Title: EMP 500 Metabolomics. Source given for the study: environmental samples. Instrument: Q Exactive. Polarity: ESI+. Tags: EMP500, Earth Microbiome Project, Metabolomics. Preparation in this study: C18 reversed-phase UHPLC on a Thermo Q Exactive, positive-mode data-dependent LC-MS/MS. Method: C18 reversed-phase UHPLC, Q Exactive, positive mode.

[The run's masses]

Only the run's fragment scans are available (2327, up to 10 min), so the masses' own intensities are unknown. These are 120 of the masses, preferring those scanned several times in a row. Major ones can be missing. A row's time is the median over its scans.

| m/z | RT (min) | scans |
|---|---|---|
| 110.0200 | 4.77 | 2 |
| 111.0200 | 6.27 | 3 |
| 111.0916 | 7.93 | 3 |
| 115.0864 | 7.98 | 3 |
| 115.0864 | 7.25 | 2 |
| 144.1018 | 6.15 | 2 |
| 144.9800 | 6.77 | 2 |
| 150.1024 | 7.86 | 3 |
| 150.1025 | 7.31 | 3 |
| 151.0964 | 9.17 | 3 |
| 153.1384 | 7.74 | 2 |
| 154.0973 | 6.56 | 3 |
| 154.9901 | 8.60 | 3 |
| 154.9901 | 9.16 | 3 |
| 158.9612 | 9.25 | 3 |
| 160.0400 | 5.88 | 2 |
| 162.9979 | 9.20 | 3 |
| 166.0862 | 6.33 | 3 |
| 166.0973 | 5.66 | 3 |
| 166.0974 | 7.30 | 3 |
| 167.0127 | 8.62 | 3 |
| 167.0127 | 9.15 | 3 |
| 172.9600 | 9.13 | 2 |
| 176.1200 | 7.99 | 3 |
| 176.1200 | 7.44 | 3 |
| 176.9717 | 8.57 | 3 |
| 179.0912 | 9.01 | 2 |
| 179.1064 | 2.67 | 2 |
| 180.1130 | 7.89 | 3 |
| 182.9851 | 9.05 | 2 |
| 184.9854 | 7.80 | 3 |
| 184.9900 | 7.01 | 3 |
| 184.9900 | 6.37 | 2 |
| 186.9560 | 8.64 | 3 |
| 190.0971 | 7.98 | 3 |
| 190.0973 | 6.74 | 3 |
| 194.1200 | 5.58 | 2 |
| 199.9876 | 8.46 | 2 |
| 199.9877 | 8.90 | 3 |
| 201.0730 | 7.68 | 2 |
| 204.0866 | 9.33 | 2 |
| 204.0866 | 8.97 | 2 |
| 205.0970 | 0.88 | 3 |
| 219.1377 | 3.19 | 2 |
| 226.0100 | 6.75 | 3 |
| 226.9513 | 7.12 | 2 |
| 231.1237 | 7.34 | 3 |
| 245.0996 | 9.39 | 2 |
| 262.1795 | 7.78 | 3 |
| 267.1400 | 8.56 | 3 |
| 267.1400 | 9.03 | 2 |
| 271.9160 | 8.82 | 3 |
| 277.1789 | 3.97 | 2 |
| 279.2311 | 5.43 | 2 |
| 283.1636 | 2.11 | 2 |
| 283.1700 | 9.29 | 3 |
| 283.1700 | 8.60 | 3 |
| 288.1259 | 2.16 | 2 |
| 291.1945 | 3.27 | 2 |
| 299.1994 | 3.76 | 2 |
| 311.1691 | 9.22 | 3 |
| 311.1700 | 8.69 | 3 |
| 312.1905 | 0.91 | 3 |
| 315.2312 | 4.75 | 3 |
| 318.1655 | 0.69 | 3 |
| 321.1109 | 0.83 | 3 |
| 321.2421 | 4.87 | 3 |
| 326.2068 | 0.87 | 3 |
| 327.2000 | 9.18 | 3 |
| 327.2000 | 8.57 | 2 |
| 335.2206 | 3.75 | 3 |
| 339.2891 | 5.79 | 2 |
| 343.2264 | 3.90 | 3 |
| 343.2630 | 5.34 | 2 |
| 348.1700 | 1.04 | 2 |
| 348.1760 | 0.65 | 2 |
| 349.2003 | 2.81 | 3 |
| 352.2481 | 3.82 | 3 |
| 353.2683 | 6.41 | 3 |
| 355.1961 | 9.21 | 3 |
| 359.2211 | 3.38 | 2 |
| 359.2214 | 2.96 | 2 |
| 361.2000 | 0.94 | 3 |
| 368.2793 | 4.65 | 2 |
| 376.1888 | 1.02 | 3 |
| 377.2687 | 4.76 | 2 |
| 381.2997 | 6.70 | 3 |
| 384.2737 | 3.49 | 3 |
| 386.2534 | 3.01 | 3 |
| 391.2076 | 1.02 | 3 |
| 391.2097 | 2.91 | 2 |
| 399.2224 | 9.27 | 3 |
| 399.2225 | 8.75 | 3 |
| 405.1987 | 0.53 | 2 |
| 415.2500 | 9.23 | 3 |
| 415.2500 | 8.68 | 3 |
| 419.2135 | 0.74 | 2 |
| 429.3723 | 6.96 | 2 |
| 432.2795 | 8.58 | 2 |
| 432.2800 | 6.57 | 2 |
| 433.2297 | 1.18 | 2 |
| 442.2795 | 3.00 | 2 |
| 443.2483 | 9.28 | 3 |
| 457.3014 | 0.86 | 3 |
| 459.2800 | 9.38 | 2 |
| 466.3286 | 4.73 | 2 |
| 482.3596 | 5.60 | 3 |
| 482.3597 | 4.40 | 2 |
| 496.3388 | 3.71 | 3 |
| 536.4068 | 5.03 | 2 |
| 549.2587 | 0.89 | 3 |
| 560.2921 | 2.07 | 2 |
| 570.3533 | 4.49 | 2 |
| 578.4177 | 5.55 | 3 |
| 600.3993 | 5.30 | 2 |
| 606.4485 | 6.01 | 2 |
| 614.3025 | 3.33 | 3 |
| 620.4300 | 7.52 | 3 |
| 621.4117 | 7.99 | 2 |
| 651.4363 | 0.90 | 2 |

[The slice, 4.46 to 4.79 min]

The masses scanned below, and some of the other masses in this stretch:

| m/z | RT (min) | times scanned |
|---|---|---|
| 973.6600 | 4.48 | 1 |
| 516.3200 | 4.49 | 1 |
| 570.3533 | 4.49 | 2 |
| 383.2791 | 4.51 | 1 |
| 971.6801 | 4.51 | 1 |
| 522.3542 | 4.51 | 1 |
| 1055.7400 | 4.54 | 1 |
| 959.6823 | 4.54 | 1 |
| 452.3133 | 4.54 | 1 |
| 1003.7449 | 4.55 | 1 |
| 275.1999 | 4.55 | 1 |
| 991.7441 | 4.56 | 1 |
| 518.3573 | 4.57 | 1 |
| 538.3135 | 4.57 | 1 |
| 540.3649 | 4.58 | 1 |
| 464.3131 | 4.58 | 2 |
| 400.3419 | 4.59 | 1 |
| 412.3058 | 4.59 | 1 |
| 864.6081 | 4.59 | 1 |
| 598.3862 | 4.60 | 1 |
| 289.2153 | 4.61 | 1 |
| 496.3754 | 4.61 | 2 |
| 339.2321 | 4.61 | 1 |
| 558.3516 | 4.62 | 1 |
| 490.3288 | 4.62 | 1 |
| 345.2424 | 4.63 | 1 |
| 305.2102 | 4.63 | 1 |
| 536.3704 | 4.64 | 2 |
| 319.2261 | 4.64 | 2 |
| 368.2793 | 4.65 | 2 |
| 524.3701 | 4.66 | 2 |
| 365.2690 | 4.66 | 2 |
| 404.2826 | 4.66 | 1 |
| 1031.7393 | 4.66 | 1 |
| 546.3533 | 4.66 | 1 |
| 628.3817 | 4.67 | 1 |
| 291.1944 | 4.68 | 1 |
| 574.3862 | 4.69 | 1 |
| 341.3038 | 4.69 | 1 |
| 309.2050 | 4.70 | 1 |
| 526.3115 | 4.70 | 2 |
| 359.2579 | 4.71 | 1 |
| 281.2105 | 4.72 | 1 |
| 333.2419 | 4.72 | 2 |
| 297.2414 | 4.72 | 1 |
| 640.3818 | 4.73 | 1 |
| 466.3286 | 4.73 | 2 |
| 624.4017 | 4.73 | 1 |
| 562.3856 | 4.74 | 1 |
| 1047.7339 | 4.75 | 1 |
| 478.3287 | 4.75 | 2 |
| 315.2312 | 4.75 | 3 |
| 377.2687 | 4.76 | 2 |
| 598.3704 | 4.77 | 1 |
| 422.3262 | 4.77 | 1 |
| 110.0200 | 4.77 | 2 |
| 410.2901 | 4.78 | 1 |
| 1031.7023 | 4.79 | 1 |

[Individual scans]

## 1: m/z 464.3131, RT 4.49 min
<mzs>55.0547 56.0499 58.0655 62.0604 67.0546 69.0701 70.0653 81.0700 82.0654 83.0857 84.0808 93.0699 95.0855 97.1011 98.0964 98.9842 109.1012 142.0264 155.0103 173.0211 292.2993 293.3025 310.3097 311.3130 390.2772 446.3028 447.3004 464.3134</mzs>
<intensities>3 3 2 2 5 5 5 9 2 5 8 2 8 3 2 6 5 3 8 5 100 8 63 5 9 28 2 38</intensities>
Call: The ion is C23H47NO6P+. Estimated probability 1.00. Class: Glycerophospholipids.
Fragment ions:
- m/z 67.0546 C5H7+
- m/z 69.0701 C5H9+
- m/z 70.0653 C4H8N+
- m/z 81.0700 C6H9+
- m/z 83.0857 C6H11+
- m/z 84.0808 C5H10N+
- m/z 95.0855 C7H11+
- m/z 98.9842 H4O4P+
- m/z 109.1012 C8H13+
- m/z 155.0103 C3H8O5P+
- m/z 173.0211 C3H10O6P+
- m/z 292.2993 C20H38N+
- m/z 310.3097 C20H40NO+
- m/z 390.2772 C20H41NO4P+ (C3H6O2 lost)
- m/z 446.3028 C23H45NO5P+ (H2O lost)
- m/z 464.3134 precursor

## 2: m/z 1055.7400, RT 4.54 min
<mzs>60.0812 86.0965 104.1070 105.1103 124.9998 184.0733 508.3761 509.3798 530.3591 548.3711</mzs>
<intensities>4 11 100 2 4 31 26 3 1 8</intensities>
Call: Fragments with one fitting formula: 104.1070 C5H14NO+, 86.0965 C5H12N+. Often a marker: 104.1070 (choline); isomers are possible.

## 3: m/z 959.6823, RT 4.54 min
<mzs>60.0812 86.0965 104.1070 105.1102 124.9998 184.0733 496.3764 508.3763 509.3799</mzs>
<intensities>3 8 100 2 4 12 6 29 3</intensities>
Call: Fragments with one fitting formula: 104.1070 C5H14NO+, 86.0965 C5H12N+. Often a marker: 104.1070 (choline); isomers are possible.

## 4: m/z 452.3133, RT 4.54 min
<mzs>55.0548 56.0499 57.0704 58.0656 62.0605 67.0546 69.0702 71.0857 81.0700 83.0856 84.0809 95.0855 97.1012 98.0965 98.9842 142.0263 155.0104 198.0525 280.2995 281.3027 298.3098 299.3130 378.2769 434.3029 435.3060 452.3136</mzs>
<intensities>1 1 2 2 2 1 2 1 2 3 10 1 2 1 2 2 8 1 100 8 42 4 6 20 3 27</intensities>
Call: Lipid LPE O-17:1 (C22H46NO6P, [M+H]+); chains and positions are not fixed. Estimated probability 0.97.
Fragment ions:
- m/z 84.0809 C5H10N+
- m/z 155.0104 C3H8O5P+
- m/z 280.2995 C19H38N+
- m/z 298.3098 C19H40NO+
- m/z 378.2769 C19H41NO4P+ (C3H6O2 lost)
- m/z 434.3029 C22H45NO5P+ (H2O lost)
- m/z 452.3136 precursor

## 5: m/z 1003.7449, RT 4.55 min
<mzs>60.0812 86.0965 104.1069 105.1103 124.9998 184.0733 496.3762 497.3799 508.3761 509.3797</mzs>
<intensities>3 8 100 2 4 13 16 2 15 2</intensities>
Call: Fragments with one fitting formula: 104.1069 C5H14NO+, 86.0965 C5H12N+. Often a marker: 104.1069 (choline); isomers are possible.

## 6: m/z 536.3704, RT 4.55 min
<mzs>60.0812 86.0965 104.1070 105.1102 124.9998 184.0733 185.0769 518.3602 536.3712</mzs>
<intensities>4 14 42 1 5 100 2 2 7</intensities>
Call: LPC 19:1, C27H54NO7P, [M+H]+; lysophosphatidylcholine by its class-specific fragments. The chain is known only by its carbons and double bonds.
Fragment ions:
- m/z 86.0965 C5H12N+
- m/z 104.1070 C5H14NO+
- m/z 124.9998 C2H6O4P+
- m/z 184.0733 C5H15NO4P+
- m/z 536.3712 precursor

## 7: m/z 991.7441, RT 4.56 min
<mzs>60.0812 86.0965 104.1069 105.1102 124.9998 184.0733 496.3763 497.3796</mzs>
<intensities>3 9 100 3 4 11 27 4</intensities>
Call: Ion formula probably C50H109N2O12P2+. Estimated probability 0.71.
Fragment ions:
- m/z 86.0965 C5H12N+
- m/z 104.1069 C5H14NO+
- m/z 184.0733 C5H15NO4P+

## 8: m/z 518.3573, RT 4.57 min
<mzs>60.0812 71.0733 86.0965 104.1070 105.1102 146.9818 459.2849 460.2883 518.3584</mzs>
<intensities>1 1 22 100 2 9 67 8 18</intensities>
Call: The ion is C25H54NNaO6P+. Estimated probability 0.99. Class: Glycerophospholipids.
Fragment ions:
- m/z 86.0965 C5H12N+
- m/z 104.1070 C5H14NO+
- m/z 146.9818 C2H5NaO4P+
- m/z 459.2849 C22H45NaO6P+ (C3H9N lost)
- m/z 518.3584 precursor

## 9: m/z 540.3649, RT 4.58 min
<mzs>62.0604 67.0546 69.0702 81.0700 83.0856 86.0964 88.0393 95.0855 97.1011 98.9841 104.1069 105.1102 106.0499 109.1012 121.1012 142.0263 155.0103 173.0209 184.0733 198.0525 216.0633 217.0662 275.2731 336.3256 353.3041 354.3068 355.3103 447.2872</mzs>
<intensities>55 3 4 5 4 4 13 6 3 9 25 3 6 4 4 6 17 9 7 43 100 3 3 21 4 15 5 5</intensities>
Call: Ion formula probably C26H55NO8P+. Estimated probability 0.80.
Fragment ions:
- m/z 62.0604 C2H8NO+
- m/z 81.0700 C6H9+
- m/z 86.0964 C5H12N+
- m/z 88.0393 C3H6NO2+
- m/z 95.0855 C7H11+
- m/z 98.9841 H4O4P+
- m/z 104.1069 C5H14NO+
- m/z 106.0499 C3H8NO3+
- m/z 142.0263 C2H9NO4P+
- m/z 155.0103 C3H8O5P+
- m/z 173.0209 C3H10O6P+
- m/z 184.0733 C5H15NO4P+
- m/z 198.0525 C5H13NO5P+
- m/z 216.0633 C5H15NO6P+
- m/z 336.3256 C22H42NO+
- m/z 447.2872 C23H44O6P+

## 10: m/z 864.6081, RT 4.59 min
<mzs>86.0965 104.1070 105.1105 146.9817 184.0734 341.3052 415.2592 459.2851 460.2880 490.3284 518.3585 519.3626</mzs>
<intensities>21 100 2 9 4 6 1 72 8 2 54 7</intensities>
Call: Fragments with one fitting formula: 104.1070 C5H14NO+, 86.0965 C5H12N+. Often a marker: 104.1070 (choline); isomers are possible.

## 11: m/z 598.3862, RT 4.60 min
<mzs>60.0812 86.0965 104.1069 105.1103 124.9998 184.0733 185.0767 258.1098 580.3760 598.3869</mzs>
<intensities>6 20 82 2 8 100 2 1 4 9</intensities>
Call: Fragments are those of a lysophosphatidylcholine. Mass fits LPC 24:5, C32H56NO7P, as [M+H]+. The chain is known only by its carbons and double bonds.
Fragment ions:
- m/z 60.0812 C3H10N+
- m/z 86.0965 C5H12N+
- m/z 104.1069 C5H14NO+
- m/z 124.9998 C2H6O4P+
- m/z 184.0733 C5H15NO4P+
- m/z 598.3869 precursor

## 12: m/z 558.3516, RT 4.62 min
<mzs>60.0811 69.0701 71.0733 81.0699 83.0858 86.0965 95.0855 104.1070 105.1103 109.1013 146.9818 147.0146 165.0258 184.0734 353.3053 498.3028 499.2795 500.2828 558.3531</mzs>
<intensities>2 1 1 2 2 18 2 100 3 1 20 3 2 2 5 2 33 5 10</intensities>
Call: Appears at about the same time as scan 6, and the two masses fit one molecule, C27H54NO7P, as [M+H]+ there and [M+Na]+ here. Tentatively the lipid LPC 19:1 (C27H54NO7P, [M+Na]+). Estimated probability 0.50.
Fragment ions:
- m/z 86.0965 C5H12N+
- m/z 104.1070 C5H14NO+
- m/z 146.9818 C2H5NaO4P+
- m/z 353.3053 C22H41O3+
- m/z 499.2795 C24H45NaO7P+ (C3H9N lost)
- m/z 558.3531 precursor

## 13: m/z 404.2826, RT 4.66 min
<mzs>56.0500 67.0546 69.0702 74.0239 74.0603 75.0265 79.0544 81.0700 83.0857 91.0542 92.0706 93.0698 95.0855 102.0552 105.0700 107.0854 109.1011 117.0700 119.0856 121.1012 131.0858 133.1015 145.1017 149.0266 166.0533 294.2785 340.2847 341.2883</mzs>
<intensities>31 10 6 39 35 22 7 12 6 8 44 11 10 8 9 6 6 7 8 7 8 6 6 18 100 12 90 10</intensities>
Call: C21H42NO4S+; most likely C21H41NO4S as [M+H]+. No structure assigned. Estimated probability 0.93.
Chance of each structure for C21H41NO4S [M+H]+:
- 2-(hexadecanoylamino)-4-methylsulfinylbutanoic acid, CCCCCCCCCCCCCCCC(=O)NC(CCS(C)=O)C(=O)O (in silico) 0.15
- something else 0.85
Fragment ions:
- m/z 56.0500 C3H6N+
- m/z 67.0546 C5H7+
- m/z 69.0702 C5H9+
- m/z 74.0239 C2H4NO2+
- m/z 74.0603 C3H8NO+
- m/z 75.0265 C3H7S+
- m/z 79.0544 C6H7+
- m/z 81.0700 C6H9+
- m/z 83.0857 C6H11+
- m/z 91.0542 C7H7+
- m/z 92.0706 C3H10NO2+
- m/z 93.0698 C7H9+
- m/z 95.0855 C7H11+
- m/z 102.0552 C4H8NO2+
- m/z 105.0700 C8H9+
- m/z 107.0854 C8H11+
- m/z 109.1011 C8H13+
- m/z 117.0700 C9H9+
- m/z 119.0856 C9H11+
- m/z 121.1012 C9H13+
- m/z 131.0858 C10H11+
- m/z 133.1015 C10H13+
- m/z 145.1017 C11H13+
- m/z 149.0266 C5H9O3S+
- m/z 166.0533 C5H12NO3S+
- m/z 294.2785 C19H36NO+
- m/z 340.2847 C20H38NO3+ (CH4OS lost)

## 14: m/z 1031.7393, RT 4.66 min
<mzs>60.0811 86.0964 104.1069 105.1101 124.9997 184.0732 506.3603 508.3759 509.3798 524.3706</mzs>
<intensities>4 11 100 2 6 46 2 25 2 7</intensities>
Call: Fragments with one fitting formula: 104.1069 C5H14NO+, 86.0964 C5H12N+. Often a marker: 104.1069 (choline); isomers are possible.

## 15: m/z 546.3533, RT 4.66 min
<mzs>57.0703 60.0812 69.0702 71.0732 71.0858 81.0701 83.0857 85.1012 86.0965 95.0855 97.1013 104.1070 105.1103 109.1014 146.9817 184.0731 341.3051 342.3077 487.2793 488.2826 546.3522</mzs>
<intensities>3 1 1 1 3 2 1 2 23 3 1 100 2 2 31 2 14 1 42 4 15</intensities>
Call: C26H54NNaO7P+; most likely C26H54NO7P as [M+Na]+. No structure assigned. Estimated probability 0.98. Class: Glycerophospholipids.
Fragment ions:
- m/z 86.0965 C5H12N+
- m/z 104.1070 C5H14NO+
- m/z 146.9817 C2H5NaO4P+
- m/z 341.3051 C21H41O3+
- m/z 487.2793 C23H45NaO7P+ (C3H9N lost)
- m/z 546.3522 precursor

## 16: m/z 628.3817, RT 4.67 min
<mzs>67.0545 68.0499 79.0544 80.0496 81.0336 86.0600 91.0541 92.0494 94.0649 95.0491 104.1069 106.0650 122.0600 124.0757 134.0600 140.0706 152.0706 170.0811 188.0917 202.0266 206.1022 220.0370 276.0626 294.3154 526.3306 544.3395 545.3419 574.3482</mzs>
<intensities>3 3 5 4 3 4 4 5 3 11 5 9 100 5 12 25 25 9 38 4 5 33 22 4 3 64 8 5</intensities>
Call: Fragments with one fitting formula: 152.0706 C8H10NO2+, 140.0706 C7H10NO2+, 122.0600 C7H8NO+, 106.0650 C7H8N+, 104.1069 C5H14NO+, 95.0491 C6H7O+. Tentative formulas, best first: C29H59NO11P+ 0.27; C36H54NO8+ 0.12.

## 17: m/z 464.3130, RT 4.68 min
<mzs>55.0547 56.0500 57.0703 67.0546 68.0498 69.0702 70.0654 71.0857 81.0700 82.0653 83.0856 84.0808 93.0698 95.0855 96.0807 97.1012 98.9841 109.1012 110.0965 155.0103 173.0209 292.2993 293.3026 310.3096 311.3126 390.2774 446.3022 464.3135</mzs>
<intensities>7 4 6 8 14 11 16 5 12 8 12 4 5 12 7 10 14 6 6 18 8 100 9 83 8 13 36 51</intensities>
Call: The ion is C23H47NO6P+. Estimated probability 1.00. Class: Glycerophospholipids.
Fragment ions:
- m/z 55.0547 C4H7+
- m/z 56.0500 C3H6N+
- m/z 57.0703 C4H9+
- m/z 67.0546 C5H7+
- m/z 68.0498 C4H6N+
- m/z 69.0702 C5H9+
- m/z 70.0654 C4H8N+
- m/z 71.0857 C5H11+
- m/z 81.0700 C6H9+
- m/z 82.0653 C5H8N+
- m/z 83.0856 C6H11+
- m/z 93.0698 C7H9+
- m/z 95.0855 C7H11+
- m/z 96.0807 C6H10N+
- m/z 97.1012 C7H13+
- m/z 98.9841 H4O4P+
- m/z 109.1012 C8H13+
- m/z 110.0965 C7H12N+
- m/z 155.0103 C3H8O5P+
- m/z 173.0209 C3H10O6P+
- m/z 292.2993 C20H38N+
- m/z 310.3096 C20H40NO+
- m/z 390.2774 C20H41NO4P+ (C3H6O2 lost)
- m/z 446.3022 C23H45NO5P+ (H2O lost)
- m/z 464.3135 precursor

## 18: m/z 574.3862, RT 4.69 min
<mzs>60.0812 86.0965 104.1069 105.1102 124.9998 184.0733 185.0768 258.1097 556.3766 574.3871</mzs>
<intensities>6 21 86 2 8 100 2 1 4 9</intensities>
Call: LPC 22:3, C30H56NO7P, [M+H]+; lysophosphatidylcholine by its class-specific fragments.
Fragment ions:
- m/z 60.0812 C3H10N+
- m/z 86.0965 C5H12N+
- m/z 104.1069 C5H14NO+
- m/z 124.9998 C2H6O4P+
- m/z 184.0733 C5H15NO4P+
- m/z 574.3871 precursor

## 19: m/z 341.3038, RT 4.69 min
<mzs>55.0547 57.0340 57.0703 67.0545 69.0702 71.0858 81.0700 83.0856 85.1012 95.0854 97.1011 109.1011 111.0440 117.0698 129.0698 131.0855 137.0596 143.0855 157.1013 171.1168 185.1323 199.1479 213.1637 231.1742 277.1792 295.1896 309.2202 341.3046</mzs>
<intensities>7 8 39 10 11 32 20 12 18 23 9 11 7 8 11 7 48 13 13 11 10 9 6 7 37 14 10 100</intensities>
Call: The ion is C21H41O3+. Estimated probability 1.00.
Fragment ions:
- m/z 55.0547 C4H7+
- m/z 57.0340 C3H5O+
- m/z 57.0703 C4H9+
- m/z 67.0545 C5H7+
- m/z 69.0702 C5H9+
- m/z 71.0858 C5H11+
- m/z 81.0700 C6H9+
- m/z 83.0856 C6H11+
- m/z 85.1012 C6H13+
- m/z 95.0854 C7H11+
- m/z 97.1011 C7H13+
- m/z 109.1011 C8H13+
- m/z 111.0440 C6H7O2+
- m/z 117.0698 C9H9+
- m/z 131.0855 C10H11+
- m/z 341.3046 precursor

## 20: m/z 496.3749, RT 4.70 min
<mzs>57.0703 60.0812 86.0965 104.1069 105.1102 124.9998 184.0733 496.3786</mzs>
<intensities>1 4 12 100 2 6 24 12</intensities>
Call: Likely the lipid LPC O-17:0 (C25H54NO6P, [M+H]+). Estimated probability 0.80.
Fragment ions:
- m/z 60.0812 C3H10N+
- m/z 86.0965 C5H12N+
- m/z 104.1069 C5H14NO+
- m/z 124.9998 C2H6O4P+
- m/z 184.0733 C5H15NO4P+
- m/z 496.3786 precursor

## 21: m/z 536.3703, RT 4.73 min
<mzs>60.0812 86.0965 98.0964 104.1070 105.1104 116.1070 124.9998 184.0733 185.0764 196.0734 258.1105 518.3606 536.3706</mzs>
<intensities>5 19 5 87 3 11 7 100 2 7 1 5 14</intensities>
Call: Level 3: LPC 19:1 | C27H54NO7P | [M+H]+.
Fragment ions:
- m/z 60.0812 C3H10N+
- m/z 86.0965 C5H12N+
- m/z 98.0964 C6H12N+
- m/z 104.1070 C5H14NO+
- m/z 116.1070 C6H14NO+
- m/z 124.9998 C2H6O4P+
- m/z 184.0733 C5H15NO4P+
- m/z 196.0734 C6H15NO4P+
- m/z 518.3606 C27H53NO6P+ (H2O lost)
- m/z 536.3706 precursor

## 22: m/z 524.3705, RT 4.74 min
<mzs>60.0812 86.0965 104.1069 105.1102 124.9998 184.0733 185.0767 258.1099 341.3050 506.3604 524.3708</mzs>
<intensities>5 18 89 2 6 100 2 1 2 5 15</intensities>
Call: Comes out with scan 15, and together they fit one molecule, C26H54NO7P, as [M+Na]+ there and [M+H]+ here. Lipid: LPC 18:0 (C26H54NO7P, [M+H]+).
Fragment ions:
- m/z 60.0812 C3H10N+
- m/z 86.0965 C5H12N+
- m/z 104.1069 C5H14NO+
- m/z 124.9998 C2H6O4P+
- m/z 184.0733 C5H15NO4P+
- m/z 506.3604 C26H53NO6P+ (H2O lost)
- m/z 524.3708 precursor

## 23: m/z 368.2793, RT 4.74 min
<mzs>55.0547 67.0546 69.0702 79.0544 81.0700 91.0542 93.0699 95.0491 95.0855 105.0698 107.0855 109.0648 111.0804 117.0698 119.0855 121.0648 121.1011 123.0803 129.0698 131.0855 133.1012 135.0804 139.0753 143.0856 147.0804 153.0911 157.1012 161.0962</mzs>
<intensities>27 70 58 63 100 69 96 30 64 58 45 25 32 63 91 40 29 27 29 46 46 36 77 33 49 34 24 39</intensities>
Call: The ion is C21H38NO4+. Estimated probability 1.00.
Fragment ions:
- m/z 55.0547 C4H7+
- m/z 67.0546 C5H7+
- m/z 69.0702 C5H9+
- m/z 79.0544 C6H7+
- m/z 81.0700 C6H9+
- m/z 91.0542 C7H7+
- m/z 93.0699 C7H9+
- m/z 95.0491 C6H7O+
- m/z 95.0855 C7H11+
- m/z 105.0698 C8H9+
- m/z 107.0855 C8H11+
- m/z 109.0648 C7H9O+
- m/z 111.0804 C7H11O+
- m/z 117.0698 C9H9+
- m/z 119.0855 C9H11+
- m/z 121.0648 C8H9O+
- m/z 121.1011 C9H13+
- m/z 123.0803 C8H11O+
- m/z 129.0698 C10H9+
- m/z 131.0855 C10H11+
- m/z 133.1012 C10H13+
- m/z 135.0804 C9H11O+
- m/z 139.0753 C8H11O2+
- m/z 143.0856 C11H11+
- m/z 147.0804 C10H11O+
- m/z 153.0911 C9H13O2+
- m/z 157.1012 C12H13+
- m/z 161.0962 C11H13O+

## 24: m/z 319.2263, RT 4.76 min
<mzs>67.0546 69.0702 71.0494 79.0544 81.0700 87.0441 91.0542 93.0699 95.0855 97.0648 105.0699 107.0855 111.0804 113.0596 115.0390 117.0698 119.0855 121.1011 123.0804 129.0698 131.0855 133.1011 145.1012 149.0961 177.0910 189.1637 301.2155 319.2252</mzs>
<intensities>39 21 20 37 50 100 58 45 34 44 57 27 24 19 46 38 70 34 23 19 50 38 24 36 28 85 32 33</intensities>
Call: The ion is C20H31O3+. Estimated probability 0.99.
Fragment ions:
- m/z 67.0546 C5H7+
- m/z 69.0702 C5H9+
- m/z 71.0494 C4H7O+
- m/z 79.0544 C6H7+
- m/z 81.0700 C6H9+
- m/z 87.0441 C4H7O2+
- m/z 91.0542 C7H7+
- m/z 93.0699 C7H9+
- m/z 95.0855 C7H11+
- m/z 97.0648 C6H9O+
- m/z 105.0699 C8H9+
- m/z 107.0855 C8H11+
- m/z 111.0804 C7H11O+
- m/z 113.0596 C6H9O2+
- m/z 115.0390 C5H7O3+
- m/z 117.0698 C9H9+
- m/z 119.0855 C9H11+
- m/z 121.1011 C9H13+
- m/z 123.0804 C8H11O+
- m/z 129.0698 C10H9+
- m/z 131.0855 C10H11+
- m/z 133.1011 C10H13+
- m/z 145.1012 C11H13+
- m/z 149.0961 C10H13O+
- m/z 177.0910 C11H13O2+
- m/z 189.1637 C14H21+
- m/z 301.2155 C20H29O2+ (H2O lost)
- m/z 319.2252 precursor

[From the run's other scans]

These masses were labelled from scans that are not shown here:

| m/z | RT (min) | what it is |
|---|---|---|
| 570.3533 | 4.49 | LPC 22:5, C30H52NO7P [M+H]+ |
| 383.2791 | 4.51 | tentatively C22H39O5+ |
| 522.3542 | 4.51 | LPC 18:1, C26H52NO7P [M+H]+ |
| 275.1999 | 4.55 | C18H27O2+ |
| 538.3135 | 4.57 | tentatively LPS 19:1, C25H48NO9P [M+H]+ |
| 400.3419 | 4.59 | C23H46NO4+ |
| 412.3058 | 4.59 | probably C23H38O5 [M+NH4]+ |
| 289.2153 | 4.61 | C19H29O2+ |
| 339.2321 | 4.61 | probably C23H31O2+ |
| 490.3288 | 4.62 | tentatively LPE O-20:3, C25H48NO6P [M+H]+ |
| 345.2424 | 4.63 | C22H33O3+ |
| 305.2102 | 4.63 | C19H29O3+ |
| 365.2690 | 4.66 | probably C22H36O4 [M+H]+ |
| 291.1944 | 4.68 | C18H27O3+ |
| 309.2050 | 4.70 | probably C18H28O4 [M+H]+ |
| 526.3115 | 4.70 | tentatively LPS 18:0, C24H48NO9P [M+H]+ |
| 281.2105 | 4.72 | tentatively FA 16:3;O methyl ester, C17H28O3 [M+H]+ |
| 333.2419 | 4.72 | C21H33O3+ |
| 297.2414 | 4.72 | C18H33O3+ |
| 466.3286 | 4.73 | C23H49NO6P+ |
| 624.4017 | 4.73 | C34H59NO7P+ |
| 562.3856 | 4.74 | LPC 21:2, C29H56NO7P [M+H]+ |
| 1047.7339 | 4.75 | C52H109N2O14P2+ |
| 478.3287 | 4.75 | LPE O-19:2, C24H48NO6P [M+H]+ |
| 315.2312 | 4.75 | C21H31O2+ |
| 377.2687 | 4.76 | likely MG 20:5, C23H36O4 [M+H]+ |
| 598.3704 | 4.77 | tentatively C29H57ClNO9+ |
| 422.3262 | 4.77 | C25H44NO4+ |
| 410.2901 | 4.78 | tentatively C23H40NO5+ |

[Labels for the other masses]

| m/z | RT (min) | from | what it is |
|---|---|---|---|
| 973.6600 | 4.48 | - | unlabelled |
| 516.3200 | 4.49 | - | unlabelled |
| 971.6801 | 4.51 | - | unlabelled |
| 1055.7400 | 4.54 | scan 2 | unlabelled |
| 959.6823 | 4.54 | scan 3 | unlabelled |
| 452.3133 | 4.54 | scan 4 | LPE O-17:1, C22H46NO6P [M+H]+ |
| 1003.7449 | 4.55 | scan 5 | unlabelled |
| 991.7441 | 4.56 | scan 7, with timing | probably [2M+H]+ of the molecule that gives 496.3754 (likely LPC O-17:0) |
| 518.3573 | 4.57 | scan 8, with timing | probably [M+Na]+ of the molecule that gives 496.3754 (likely LPC O-17:0) |
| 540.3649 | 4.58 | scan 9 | tentatively C26H55NO8P+ |
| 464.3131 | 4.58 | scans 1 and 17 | C23H47NO6P+ |
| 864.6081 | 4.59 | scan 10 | unlabelled |
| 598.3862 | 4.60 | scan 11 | LPC 24:5, C32H56NO7P [M+H]+ |
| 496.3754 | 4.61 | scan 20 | likely LPC O-17:0, C25H54NO6P [M+H]+ |
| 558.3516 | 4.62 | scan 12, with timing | probably [M+Na]+ of the molecule that gives 536.3704 (LPC 19:1) |
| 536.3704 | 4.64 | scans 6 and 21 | LPC 19:1, C27H54NO7P [M+H]+ |
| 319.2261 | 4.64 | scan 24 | C20H31O3+ |
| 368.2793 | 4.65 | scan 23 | C21H38NO4+ |
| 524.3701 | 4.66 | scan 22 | LPC 18:0, C26H54NO7P [M+H]+ |
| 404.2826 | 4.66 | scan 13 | probably C21H41NO4S [M+H]+ |
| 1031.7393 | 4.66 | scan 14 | unlabelled |
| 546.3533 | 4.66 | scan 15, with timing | probably [M+Na]+ of the molecule that gives 524.3701 (LPC 18:0) |
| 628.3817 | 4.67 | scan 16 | unlabelled |
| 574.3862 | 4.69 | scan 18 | LPC 22:3, C30H56NO7P [M+H]+ |
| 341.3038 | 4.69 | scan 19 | C21H41O3+ |
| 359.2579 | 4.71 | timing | probably [M+H-H2O]+ of the molecule that gives 377.2687 (likely MG 20:5) |
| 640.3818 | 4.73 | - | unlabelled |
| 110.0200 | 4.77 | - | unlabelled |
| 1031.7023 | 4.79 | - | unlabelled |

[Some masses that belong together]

- At 4.61 min, 3 masses probably come from one molecule, likely LPC O-17:0 (C25H54NO6P): 496.3754 [M+H]+, 518.3573 [M+Na]+ and 991.7441 [2M+H]+.
- At 4.64 min, 2 masses probably come from one molecule, LPC 19:1 (C27H54NO7P): 536.3704 [M+H]+ and 558.3516 [M+Na]+.
- At 4.66 min, 2 masses probably come from one molecule, LPC 18:0 (C26H54NO7P): 524.3701 [M+H]+ and 546.3533 [M+Na]+.
- At 4.76 min, 2 masses probably come from one molecule, likely MG 20:5 (C23H36O4): 377.2687 [M+H]+ and 359.2579 [M+H-H2O]+.